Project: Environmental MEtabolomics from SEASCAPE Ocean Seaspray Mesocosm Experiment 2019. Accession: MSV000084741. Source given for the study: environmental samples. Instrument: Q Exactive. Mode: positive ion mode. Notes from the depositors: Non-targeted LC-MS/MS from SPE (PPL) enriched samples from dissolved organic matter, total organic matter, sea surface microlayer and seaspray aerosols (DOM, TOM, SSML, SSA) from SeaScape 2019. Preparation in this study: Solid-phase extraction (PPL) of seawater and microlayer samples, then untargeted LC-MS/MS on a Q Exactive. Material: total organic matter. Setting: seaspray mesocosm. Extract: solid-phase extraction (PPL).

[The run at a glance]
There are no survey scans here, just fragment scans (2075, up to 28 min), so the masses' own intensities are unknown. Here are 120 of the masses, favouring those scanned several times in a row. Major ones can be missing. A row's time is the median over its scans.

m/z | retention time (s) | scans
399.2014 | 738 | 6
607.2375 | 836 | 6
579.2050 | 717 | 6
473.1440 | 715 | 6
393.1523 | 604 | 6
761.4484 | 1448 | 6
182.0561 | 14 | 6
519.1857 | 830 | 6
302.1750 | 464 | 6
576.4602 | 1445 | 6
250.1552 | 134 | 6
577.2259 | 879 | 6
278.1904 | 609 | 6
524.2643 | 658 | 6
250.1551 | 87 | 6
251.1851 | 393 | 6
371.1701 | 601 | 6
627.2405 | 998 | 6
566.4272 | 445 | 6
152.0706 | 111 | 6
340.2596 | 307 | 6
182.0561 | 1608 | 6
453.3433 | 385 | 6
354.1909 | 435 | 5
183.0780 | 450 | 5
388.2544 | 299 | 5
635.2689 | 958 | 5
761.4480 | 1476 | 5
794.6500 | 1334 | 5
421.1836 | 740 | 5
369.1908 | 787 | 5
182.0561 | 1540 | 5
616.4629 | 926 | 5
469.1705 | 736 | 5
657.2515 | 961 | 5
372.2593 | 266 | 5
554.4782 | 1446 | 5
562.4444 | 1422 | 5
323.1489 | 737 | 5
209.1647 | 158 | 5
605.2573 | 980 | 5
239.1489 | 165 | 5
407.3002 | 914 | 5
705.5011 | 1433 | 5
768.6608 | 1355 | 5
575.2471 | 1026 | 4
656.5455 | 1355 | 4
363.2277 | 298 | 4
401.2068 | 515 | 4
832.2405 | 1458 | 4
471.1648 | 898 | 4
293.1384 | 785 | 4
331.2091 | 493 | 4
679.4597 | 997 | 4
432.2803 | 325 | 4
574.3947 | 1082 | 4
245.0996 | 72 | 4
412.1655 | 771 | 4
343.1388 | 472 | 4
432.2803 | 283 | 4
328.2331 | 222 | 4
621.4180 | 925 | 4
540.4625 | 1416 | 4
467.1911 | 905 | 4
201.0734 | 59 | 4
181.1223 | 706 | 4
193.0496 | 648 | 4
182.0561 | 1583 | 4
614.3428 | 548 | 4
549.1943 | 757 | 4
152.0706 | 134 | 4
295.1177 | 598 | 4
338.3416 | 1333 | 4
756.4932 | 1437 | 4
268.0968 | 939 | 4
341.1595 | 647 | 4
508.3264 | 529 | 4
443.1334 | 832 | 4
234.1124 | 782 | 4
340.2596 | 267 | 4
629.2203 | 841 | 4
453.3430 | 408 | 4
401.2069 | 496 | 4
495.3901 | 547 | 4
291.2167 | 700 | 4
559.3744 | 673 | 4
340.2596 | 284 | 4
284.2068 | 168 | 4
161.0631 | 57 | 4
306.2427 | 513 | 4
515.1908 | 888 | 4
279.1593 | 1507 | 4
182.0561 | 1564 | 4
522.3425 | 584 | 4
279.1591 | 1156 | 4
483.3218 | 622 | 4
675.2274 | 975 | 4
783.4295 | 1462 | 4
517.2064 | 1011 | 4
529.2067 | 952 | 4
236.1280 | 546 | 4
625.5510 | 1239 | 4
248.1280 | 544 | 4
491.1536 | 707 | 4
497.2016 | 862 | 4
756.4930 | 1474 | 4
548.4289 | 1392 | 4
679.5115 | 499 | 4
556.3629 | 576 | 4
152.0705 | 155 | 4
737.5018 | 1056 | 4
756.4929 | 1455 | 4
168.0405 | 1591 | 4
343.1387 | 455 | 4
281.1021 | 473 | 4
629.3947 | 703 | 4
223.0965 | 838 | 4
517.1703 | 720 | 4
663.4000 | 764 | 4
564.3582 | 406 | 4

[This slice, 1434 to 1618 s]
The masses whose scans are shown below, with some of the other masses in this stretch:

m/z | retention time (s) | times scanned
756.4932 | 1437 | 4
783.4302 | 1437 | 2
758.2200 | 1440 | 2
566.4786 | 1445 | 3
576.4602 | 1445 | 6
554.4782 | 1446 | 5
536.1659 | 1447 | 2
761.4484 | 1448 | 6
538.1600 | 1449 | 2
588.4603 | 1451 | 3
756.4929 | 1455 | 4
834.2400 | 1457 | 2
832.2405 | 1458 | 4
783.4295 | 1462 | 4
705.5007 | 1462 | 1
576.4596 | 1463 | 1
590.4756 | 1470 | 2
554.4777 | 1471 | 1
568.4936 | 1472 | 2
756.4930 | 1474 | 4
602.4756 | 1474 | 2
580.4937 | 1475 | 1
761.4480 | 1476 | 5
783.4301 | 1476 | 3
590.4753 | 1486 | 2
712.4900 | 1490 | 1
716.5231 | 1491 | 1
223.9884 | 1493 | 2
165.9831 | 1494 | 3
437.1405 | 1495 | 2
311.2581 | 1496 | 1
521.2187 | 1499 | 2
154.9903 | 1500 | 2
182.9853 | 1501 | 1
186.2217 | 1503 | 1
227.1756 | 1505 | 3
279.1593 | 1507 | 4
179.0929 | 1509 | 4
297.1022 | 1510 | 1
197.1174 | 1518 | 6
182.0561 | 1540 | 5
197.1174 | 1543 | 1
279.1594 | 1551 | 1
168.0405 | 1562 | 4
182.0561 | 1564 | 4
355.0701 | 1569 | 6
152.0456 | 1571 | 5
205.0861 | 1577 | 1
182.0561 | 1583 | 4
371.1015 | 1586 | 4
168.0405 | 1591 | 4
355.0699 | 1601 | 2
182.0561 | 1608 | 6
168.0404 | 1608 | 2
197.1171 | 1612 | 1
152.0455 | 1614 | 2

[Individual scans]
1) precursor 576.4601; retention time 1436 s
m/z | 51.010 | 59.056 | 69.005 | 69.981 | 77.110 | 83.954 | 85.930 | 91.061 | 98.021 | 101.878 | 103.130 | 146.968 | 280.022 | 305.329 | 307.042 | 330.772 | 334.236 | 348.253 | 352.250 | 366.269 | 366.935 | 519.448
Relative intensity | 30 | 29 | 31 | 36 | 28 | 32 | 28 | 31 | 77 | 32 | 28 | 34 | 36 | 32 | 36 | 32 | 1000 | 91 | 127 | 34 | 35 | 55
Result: Ion C33H63NNaO5+, likely [M+Na]+ of C33H63NO5; structure open. Confidence 0.93. Class: Carboxylic acids and derivatives. A better scan would help confirm this.
Fragment ions: 98.021 = C2H5NNaO2+; 334.236 = C18H33NNaO3+
Possible structures for C33H63NO5 [M+Na]+ (probability): Topostin B-553, CCCCCCCCCCCCCC(CC(=O)NCC(=O)O)OC(=O)CCCCCCCCCCCC(C)C 26%; NAGly 15:0/16:0, CCCCCCCCCCCCCCC(=O)OC(CCCCCCCC)CCCCCCC(=O)NCC(=O)O 24%; CC(C)CCCCCCCCCCCC(=O)OC(CCCCCCCCCCC(C)C)CC(=O)NCC(=O)O 7%; CC(C)CCCCCCCCCCCC(CC(=O)NCC(=O)O)OC(=O)CCCCCCCCCCC(C)C 5%; none of these 38%

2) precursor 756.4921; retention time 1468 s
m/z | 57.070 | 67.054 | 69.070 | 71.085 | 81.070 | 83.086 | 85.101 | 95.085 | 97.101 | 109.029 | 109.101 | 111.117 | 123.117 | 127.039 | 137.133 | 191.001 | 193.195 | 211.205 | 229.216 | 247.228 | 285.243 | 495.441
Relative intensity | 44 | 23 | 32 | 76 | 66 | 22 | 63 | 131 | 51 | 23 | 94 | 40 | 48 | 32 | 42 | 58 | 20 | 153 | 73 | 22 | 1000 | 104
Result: [M+NH4]+ of SQDG 14:0_14:0, C37H70O12S (rule-based lipid annotation).
Fragment ions: 57.070 = C4H9+; 71.085 = C5H11+; 81.070 = C6H9+; 85.101 = C6H13+; 95.085 = C7H11+; 97.101 = C7H13+; 109.101 = C8H13+; 111.117 = C8H15+; 123.117 = C9H15+; 137.133 = C10H17+; 191.001 = C6H7O5S+; 211.205 = C14H27O+; 229.216 = C14H29O2+; 285.243 = C17H33O3+; 495.441 = C31H59O4+

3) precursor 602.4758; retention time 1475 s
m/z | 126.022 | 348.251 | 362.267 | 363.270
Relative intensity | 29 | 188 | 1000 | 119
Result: Best ion formula, uncertain: C35H65NNaO5+. This ion alone may not settle the call. Confidence 0.89.
Fragment ions: 348.251 = C19H35NNaO3+; 362.267 = C20H37NNaO3+

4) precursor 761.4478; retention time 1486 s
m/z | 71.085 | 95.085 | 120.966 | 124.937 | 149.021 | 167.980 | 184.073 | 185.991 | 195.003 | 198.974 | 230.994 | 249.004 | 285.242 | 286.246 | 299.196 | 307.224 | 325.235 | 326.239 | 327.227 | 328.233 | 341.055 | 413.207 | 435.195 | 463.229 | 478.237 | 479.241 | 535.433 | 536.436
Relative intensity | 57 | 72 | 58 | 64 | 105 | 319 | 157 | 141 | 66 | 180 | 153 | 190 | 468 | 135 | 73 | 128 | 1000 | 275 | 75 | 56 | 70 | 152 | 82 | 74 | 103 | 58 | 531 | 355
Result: This mass peaks at the same time as that of scan 2, and together they fit one molecule, C37H70O12S, as [M+NH4]+ there and [M+Na]+ here. So this ion is probably C37H70NaO12S+.
Fragment ions: 71.085 = C5H11+; 95.085 = C7H11+; 149.021 = C6H6NaO3+; 230.994 = C6H8NaO6S+; 249.004 = C6H10NaO7S+; 285.242 = C17H33O3+; 307.224 = C17H32NaO3+; 325.235 = C17H34NaO4+; 535.433 = C31H60NaO5+

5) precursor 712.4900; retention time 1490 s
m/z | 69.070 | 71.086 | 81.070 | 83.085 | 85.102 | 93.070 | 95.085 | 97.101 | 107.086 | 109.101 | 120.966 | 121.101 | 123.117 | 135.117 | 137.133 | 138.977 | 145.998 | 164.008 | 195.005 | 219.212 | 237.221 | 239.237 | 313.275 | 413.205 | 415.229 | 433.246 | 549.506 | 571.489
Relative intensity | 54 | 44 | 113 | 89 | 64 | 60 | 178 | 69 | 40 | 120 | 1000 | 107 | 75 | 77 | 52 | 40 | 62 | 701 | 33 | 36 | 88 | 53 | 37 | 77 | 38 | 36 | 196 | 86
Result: Ion formula C37H72NNaO8P+; adduct and structure open. Confidence 0.97.
Fragment ions: 69.070 = C5H9+; 71.086 = C5H11+; 81.070 = C6H9+; 83.085 = C6H11+; 85.102 = C6H13+; 93.070 = C7H9+; 95.085 = C7H11+; 97.101 = C7H13+; 107.086 = C8H11+; 109.101 = C8H13+; 121.101 = C9H13+; 123.117 = C9H15+; 135.117 = C10H15+; 137.133 = C10H17+; 145.998 = C2H6NNaO3P+; 164.008 = C2H8NNaO4P+; 237.221 = C16H29O+; 239.237 = C16H31O+

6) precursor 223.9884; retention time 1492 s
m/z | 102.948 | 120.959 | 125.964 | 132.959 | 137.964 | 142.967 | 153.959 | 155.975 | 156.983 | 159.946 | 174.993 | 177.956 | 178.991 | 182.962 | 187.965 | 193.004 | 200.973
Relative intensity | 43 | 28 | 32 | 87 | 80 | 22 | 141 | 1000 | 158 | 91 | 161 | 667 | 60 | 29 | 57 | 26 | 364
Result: Likely inorganic or metal-containing ion. Confidence 0.80.

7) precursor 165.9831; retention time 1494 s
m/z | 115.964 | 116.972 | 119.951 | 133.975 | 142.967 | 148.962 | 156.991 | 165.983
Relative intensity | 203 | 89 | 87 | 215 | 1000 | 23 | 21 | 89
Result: Likely inorganic or metal-containing ion. Confidence 0.80.

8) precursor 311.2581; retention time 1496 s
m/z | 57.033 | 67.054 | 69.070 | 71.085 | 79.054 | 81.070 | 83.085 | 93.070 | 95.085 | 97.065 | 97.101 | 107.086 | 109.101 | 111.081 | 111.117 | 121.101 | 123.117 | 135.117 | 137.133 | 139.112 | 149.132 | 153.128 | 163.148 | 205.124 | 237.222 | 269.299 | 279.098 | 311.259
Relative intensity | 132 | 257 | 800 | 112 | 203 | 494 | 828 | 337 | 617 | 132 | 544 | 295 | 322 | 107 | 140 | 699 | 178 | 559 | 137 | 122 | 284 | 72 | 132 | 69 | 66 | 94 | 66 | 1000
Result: Ion C19H35O3+, likely [M+H-H2O]+ of C19H36O4; structure open. Confidence 0.87. Class: Glycerolipids.
Fragment ions: 57.033 = C3H5O+; 67.054 = C5H7+; 69.070 = C5H9+; 71.085 = C5H11+; 79.054 = C6H7+; 81.070 = C6H9+; 83.085 = C6H11+; 93.070 = C7H9+; 95.085 = C7H11+; 97.065 = C6H9O+; 97.101 = C7H13+; 107.086 = C8H11+; 109.101 = C8H13+; 111.081 = C7H11O+; 111.117 = C8H15+; 121.101 = C9H13+; 123.117 = C9H15+; 135.117 = C10H15+; 137.133 = C10H17+; 139.112 = C9H15O+; 149.132 = C11H17+; 153.128 = C10H17O+; 163.148 = C12H19+; 311.259 = C19H35O3+ (precursor)

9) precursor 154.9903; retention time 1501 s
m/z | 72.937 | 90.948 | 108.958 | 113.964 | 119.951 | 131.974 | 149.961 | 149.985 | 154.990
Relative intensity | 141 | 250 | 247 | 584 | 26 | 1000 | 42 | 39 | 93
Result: Likely inorganic or metal-containing ion. Confidence 0.80.

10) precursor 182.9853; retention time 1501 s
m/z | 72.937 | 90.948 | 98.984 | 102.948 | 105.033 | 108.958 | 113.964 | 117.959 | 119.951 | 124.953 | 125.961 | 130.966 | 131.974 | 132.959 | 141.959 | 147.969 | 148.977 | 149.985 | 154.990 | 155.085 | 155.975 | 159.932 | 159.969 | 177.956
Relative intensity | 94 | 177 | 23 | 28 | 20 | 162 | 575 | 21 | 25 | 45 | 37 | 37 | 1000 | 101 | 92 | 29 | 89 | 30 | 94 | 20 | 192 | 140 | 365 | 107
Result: Likely inorganic or metal-containing ion. Confidence 0.80.

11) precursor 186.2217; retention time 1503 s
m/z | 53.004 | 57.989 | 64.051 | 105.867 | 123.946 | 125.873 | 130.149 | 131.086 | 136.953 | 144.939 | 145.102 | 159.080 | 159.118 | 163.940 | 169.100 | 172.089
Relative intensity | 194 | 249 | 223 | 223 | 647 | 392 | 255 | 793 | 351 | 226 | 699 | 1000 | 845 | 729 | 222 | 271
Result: Best ion formula, uncertain: C12H28N+. Much of the strong signal is not assigned to this ion.

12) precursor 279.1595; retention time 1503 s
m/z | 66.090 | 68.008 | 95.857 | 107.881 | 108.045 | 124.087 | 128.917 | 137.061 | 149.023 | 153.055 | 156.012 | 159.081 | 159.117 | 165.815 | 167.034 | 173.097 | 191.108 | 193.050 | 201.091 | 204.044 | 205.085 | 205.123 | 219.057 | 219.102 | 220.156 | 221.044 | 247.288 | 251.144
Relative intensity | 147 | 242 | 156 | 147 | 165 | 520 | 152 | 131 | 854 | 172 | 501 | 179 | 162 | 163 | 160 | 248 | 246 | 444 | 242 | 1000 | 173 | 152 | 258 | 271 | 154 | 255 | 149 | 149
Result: Best ion formula, uncertain: C16H23O4+.

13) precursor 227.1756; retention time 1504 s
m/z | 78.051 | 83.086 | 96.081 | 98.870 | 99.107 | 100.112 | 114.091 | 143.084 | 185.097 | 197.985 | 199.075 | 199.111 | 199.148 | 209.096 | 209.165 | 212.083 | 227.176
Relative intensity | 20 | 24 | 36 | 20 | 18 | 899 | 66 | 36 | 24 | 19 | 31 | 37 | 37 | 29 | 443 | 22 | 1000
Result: Ion C12H23N2O2+, likely [M+H]+ of C12H22N2O2; structure open. Confidence 0.81.
Fragment ions: 96.081 = C6H10N+; 100.112 = C6H14N+; 114.091 = C6H12NO+; 209.165 = C12H21N2O+ (H2O lost); 227.176 = C12H23N2O2+ (precursor)
Possible structures for C12H22N2O2 [M+H]+ (probability): 1,8-diazacyclotetradecane-2,7-dione, O=C1CCCCC(=O)NCCCCCCN1 37%; none of these 63%

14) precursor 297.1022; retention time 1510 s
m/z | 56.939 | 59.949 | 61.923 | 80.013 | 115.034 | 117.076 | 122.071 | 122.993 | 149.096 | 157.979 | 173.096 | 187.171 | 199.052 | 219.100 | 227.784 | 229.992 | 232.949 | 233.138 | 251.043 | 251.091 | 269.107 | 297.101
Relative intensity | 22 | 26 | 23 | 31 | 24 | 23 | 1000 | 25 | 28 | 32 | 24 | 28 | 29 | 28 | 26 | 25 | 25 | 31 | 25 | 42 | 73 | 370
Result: Best ion formula, uncertain: C12H17N4O3S+. A better scan would help confirm this. Confidence 0.69.
Fragment ions: 122.071 = C6H8N3+; 269.107 = C11H17N4O2S+ (CO lost); 297.101 = C12H17N4O3S+ (precursor)

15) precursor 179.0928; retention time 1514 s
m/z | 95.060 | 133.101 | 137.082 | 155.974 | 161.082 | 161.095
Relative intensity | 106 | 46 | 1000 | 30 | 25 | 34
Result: Best ion formula, uncertain: C8H11N4O+. Confidence 0.82.
Fragment ions: 95.060 = C5H7N2+ (C3H4N2O lost); 137.082 = C6H9N4+ (C2H2O lost)

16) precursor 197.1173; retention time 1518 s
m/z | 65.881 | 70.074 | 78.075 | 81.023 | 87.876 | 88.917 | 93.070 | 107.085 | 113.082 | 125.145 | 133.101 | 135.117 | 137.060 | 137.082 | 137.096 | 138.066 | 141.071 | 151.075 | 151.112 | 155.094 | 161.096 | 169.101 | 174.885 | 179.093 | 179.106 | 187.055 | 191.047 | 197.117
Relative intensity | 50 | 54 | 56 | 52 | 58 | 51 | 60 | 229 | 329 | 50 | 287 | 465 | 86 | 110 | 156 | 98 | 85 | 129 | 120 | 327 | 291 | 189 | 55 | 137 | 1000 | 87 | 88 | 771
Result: [M+H]+ of C11H16O3, probably Loliolide, CC1(C)CC(O)CC2(C)OC(=O)C=C12. Confidence 0.76.
Fragment ions: 93.070 = C7H9+; 107.085 = C8H11+ (C3H6O3 lost); 133.101 = C10H13+ (CH2O2 + H2O lost); 135.117 = C10H15+ (CH2O3 lost); 137.060 = C8H9O2+ (C3H8O lost); 137.096 = C9H13O+ (C2H4O2 lost); 151.075 = C9H11O2+ (C2H6O lost); 151.112 = C10H15O+ (CH2O2 lost); 161.096 = C11H13O+ (2 H2O lost); 179.106 = C11H15O2+ (H2O lost); 197.117 = C11H17O3+ (precursor)
Possible structures for C11H16O3 [M+H]+ (probability): Loliolide, CC1(C)CC(O)CC2(C)OC(=O)C=C12 76%; none of these 24%

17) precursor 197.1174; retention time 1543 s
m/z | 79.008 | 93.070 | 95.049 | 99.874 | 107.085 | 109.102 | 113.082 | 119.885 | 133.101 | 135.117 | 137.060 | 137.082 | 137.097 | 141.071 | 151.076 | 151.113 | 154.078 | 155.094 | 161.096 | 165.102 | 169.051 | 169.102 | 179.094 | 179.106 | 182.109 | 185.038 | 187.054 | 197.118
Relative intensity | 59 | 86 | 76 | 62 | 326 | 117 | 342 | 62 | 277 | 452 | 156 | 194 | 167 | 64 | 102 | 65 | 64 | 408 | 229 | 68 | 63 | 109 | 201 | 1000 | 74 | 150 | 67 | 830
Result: [M+H]+ of C11H16O3; best candidate, uncertain: Loliolide, CC1(C)CC(O)CC2(C)OC(=O)C=C12. Confidence 0.59.
Fragment ions: 93.070 = C7H9+; 95.049 = C6H7O+; 107.085 = C8H11+ (C3H6O3 lost); 109.102 = C8H13+ (C3H4O3 lost); 133.101 = C10H13+ (CH2O2 + H2O lost); 135.117 = C10H15+ (CH2O3 lost); 137.060 = C8H9O2+ (C3H8O lost); 137.097 = C9H13O+ (C2H4O2 lost); 151.076 = C9H11O2+ (C2H6O lost); 151.113 = C10H15O+ (CH2O2 lost); 161.096 = C11H13O+ (2 H2O lost); 179.106 = C11H15O2+ (H2O lost); 197.118 = C11H17O3+ (precursor)
Possible structures for C11H16O3 [M+H]+ (probability): Loliolide, CC1(C)CC(O)CC2(C)OC(=O)C=C12 59%; none of these 41%

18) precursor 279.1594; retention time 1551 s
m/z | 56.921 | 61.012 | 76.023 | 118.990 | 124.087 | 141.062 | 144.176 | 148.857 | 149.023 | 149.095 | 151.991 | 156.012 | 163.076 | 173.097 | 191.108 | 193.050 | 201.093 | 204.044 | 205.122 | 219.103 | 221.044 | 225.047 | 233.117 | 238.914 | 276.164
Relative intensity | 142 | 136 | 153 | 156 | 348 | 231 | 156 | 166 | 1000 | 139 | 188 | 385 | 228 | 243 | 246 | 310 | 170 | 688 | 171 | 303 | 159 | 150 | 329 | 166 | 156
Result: Best ion formula, uncertain: C16H23O4+.

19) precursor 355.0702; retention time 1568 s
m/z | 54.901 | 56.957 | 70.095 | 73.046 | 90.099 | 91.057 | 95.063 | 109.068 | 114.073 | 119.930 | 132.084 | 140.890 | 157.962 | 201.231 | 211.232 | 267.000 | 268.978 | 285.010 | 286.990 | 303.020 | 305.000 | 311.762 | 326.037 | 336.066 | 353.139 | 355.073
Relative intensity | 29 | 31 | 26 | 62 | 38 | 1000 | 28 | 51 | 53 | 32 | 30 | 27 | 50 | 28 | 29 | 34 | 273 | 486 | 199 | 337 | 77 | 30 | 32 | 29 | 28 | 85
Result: Likely siloxane background ion. A better scan would help confirm this. Confidence 0.93.

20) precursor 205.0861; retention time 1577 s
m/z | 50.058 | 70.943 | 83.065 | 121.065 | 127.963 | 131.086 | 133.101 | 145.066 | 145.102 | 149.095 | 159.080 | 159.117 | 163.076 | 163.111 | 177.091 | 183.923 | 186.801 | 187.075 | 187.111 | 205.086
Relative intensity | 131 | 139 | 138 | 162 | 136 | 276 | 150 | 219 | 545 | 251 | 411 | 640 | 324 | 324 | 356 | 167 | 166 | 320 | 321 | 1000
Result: Best ion formula, uncertain: C12H13O3+. Confidence 0.81.
Fragment ions: 121.065 = C8H9O+ (C4H4O2 lost); 131.086 = C10H11+ (C2H2O3 lost); 133.101 = C10H13+ (C2O3 lost); 145.066 = C10H9O+ (C2H4O2 lost); 149.095 = C10H13O+ (C2O2 lost); 159.080 = C11H11O+ (CH2O2 lost); 163.076 = C10H11O2+ (C2H2O lost); 177.091 = C11H13O2+ (CO lost); 187.075 = C12H11O2+ (H2O lost); 205.086 = C12H13O3+ (precursor)

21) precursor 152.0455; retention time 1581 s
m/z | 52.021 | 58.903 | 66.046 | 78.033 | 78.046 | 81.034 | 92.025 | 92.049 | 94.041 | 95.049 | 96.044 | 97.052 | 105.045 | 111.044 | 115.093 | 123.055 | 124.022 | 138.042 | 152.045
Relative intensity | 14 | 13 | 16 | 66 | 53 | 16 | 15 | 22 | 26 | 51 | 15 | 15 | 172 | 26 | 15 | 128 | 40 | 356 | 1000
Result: Ion formula C6H6N3O2+; adduct and structure open.

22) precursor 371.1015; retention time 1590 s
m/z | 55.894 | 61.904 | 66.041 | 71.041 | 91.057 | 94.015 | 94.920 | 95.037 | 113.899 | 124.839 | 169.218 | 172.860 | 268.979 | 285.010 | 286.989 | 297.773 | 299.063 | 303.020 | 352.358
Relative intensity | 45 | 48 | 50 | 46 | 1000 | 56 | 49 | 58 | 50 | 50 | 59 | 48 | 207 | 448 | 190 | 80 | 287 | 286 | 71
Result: Likely siloxane background ion. Confidence 0.95.

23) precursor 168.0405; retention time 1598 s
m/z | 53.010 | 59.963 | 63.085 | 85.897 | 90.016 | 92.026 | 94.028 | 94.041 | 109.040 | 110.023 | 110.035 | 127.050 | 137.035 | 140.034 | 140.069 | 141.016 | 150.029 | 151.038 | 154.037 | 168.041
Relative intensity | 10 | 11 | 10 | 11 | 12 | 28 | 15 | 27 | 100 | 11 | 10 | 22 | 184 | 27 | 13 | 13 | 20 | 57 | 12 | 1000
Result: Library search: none. Tentative formulas, best first: C6H6N3O3+ 0.95. Top candidate: [M+H]+ of C6H5N3O3. Under C6H6N3O3+: assigned product ions: 150.029 C6H4N3O2+, 110.035 C4H4N3O+, 110.023 C5H4NO2+, 109.040 C5H5N2O+, 94.028 C5H4NO+. Neutral losses: H2O to 150.029, C2H2O3 to 94.041.

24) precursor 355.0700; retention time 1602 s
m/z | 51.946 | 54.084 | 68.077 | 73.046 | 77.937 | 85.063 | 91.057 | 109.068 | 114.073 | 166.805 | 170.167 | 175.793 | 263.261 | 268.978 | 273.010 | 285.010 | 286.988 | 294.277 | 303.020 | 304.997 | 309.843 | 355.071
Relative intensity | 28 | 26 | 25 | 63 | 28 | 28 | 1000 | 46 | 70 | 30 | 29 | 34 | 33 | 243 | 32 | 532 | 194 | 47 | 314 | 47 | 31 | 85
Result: Likely siloxane background ion. A better scan would help confirm this. Confidence 0.93.

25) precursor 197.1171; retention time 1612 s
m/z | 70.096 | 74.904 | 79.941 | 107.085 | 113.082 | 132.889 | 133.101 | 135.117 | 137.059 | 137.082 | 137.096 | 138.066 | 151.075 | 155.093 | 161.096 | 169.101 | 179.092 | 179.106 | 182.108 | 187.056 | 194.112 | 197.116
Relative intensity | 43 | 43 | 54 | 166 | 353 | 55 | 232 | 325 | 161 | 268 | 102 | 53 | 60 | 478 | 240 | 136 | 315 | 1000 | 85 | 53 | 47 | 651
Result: [M+H]+ of C11H16O3, probably Loliolide, CC1(C)CC(O)CC2(C)OC(=O)C=C12. Confidence 0.78.
Fragment ions: 107.085 = C8H11+ (C3H6O3 lost); 133.101 = C10H13+ (CH2O2 + H2O lost); 135.117 = C10H15+ (CH2O3 lost); 137.059 = C8H9O2+ (C3H8O lost); 137.096 = C9H13O+ (C2H4O2 lost); 151.075 = C9H11O2+ (C2H6O lost); 161.096 = C11H13O+ (2 H2O lost); 179.106 = C11H15O2+ (H2O lost); 197.116 = C11H17O3+ (precursor)
Possible structures for C11H16O3 [M+H]+ (probability): Loliolide, CC1(C)CC(O)CC2(C)OC(=O)C=C12 78%; none of these 22%

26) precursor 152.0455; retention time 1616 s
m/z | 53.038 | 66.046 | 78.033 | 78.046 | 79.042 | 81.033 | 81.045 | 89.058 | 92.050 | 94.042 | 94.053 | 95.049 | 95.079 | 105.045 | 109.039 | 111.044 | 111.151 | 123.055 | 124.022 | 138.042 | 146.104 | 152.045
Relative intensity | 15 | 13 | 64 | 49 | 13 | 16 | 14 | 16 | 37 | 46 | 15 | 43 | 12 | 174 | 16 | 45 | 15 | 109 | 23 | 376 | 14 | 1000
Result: Ion formula C6H6N3O2+; adduct and structure open.

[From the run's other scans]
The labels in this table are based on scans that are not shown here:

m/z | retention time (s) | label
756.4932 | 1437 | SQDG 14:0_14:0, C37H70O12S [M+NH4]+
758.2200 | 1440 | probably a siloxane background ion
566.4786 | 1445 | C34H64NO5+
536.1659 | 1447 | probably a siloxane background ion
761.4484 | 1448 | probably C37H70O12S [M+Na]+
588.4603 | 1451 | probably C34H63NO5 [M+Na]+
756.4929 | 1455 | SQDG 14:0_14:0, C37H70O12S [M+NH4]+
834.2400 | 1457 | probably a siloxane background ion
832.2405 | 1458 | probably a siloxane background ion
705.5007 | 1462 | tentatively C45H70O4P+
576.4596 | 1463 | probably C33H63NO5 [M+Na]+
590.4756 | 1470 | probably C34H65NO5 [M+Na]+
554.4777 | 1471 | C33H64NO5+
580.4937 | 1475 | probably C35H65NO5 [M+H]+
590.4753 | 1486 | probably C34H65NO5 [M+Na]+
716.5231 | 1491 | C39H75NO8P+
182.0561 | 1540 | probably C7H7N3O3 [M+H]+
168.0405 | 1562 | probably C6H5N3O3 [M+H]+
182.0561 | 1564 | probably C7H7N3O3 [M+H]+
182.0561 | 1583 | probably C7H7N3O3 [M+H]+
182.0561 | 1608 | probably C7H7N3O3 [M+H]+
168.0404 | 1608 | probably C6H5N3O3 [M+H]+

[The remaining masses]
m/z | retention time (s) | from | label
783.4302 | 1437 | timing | probably [M+2Na-H]+ of the molecule that gives 756.4932 (SQDG 14:0_14:0)
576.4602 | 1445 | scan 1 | probably C33H63NO5 [M+Na]+
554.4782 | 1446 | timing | probably [M+H]+ of the molecule that gives 576.4602 (C33H63NO5)
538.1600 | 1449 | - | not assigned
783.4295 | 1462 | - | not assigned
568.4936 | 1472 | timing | probably [M+H]+ of the molecule that gives 590.4756 (C34H65NO5)
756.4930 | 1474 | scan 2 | SQDG 14:0_14:0, C37H70O12S [M+NH4]+
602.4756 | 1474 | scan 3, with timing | probably [M+Na]+ of the molecule that gives 580.4937 (C35H65NO5)
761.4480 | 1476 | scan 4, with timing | probably [M+Na]+ of the molecule that gives 756.4930 (SQDG 14:0_14:0)
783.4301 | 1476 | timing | probably [M+2Na-H]+ of the molecule that gives 756.4930 (SQDG 14:0_14:0)
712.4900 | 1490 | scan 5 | C37H72NNaO8P+
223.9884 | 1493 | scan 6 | probably an inorganic or metal-containing ion
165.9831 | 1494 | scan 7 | probably an inorganic or metal-containing ion
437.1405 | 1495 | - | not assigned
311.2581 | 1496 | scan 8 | probably C19H36O4 [M+H-H2O]+
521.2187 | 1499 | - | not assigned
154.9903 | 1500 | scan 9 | probably an inorganic or metal-containing ion
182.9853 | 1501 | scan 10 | probably an inorganic or metal-containing ion
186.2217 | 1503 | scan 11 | tentatively C12H28N+ (the spectrum may be mixed)
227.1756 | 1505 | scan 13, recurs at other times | probably C12H22N2O2 [M+H]+ (perhaps background, or a peak's tail)
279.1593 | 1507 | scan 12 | tentatively C16H23O4+
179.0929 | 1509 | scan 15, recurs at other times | tentatively C8H11N4O+ (perhaps background, or a peak's tail)
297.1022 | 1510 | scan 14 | tentatively C12H17N4O3S+
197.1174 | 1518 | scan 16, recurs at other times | likely Loliolide, C11H16O3 [M+H]+ (perhaps background, or a peak's tail)
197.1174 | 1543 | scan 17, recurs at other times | tentatively Loliolide, C11H16O3 [M+H]+ (perhaps background, or a peak's tail)
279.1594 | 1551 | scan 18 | tentatively C16H23O4+
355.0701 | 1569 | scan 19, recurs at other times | probably a siloxane background ion (perhaps background, or a peak's tail)
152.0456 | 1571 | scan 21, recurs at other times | probably C6H6N3O2+ (perhaps background, or a peak's tail)
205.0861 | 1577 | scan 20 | tentatively C12H13O3+
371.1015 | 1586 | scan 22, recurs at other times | probably a siloxane background ion (perhaps background, or a peak's tail)
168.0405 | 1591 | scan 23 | not assigned
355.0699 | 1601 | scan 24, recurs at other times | probably a siloxane background ion (perhaps background, or a peak's tail)
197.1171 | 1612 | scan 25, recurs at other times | likely Loliolide, C11H16O3 [M+H]+ (perhaps background, or a peak's tail)
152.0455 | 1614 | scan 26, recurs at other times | probably C6H6N3O2+ (perhaps background, or a peak's tail)

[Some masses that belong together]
- At 1437 s, 2 masses probably come from one molecule, SQDG 14:0_14:0 (C37H70O12S): 756.4932 [M+NH4]+ and 783.4302 [M+2Na-H]+.
- At 1445 s, 2 masses probably come from one molecule, C33H63NO5: 576.4602 [M+Na]+ and 554.4782 [M+H]+.
- At 1470 s, 2 masses probably come from one molecule, C34H65NO5: 590.4756 [M+Na]+ and 568.4936 [M+H]+.
- At 1474 s, 3 masses probably come from one molecule, SQDG 14:0_14:0 (C37H70O12S): 756.4930 [M+NH4]+, 761.4480 [M+Na]+ and 783.4301 [M+2Na-H]+.
- At 1475 s, 2 masses probably come from one molecule, C35H65NO5: 580.4937 [M+H]+ and 602.4756 [M+Na]+.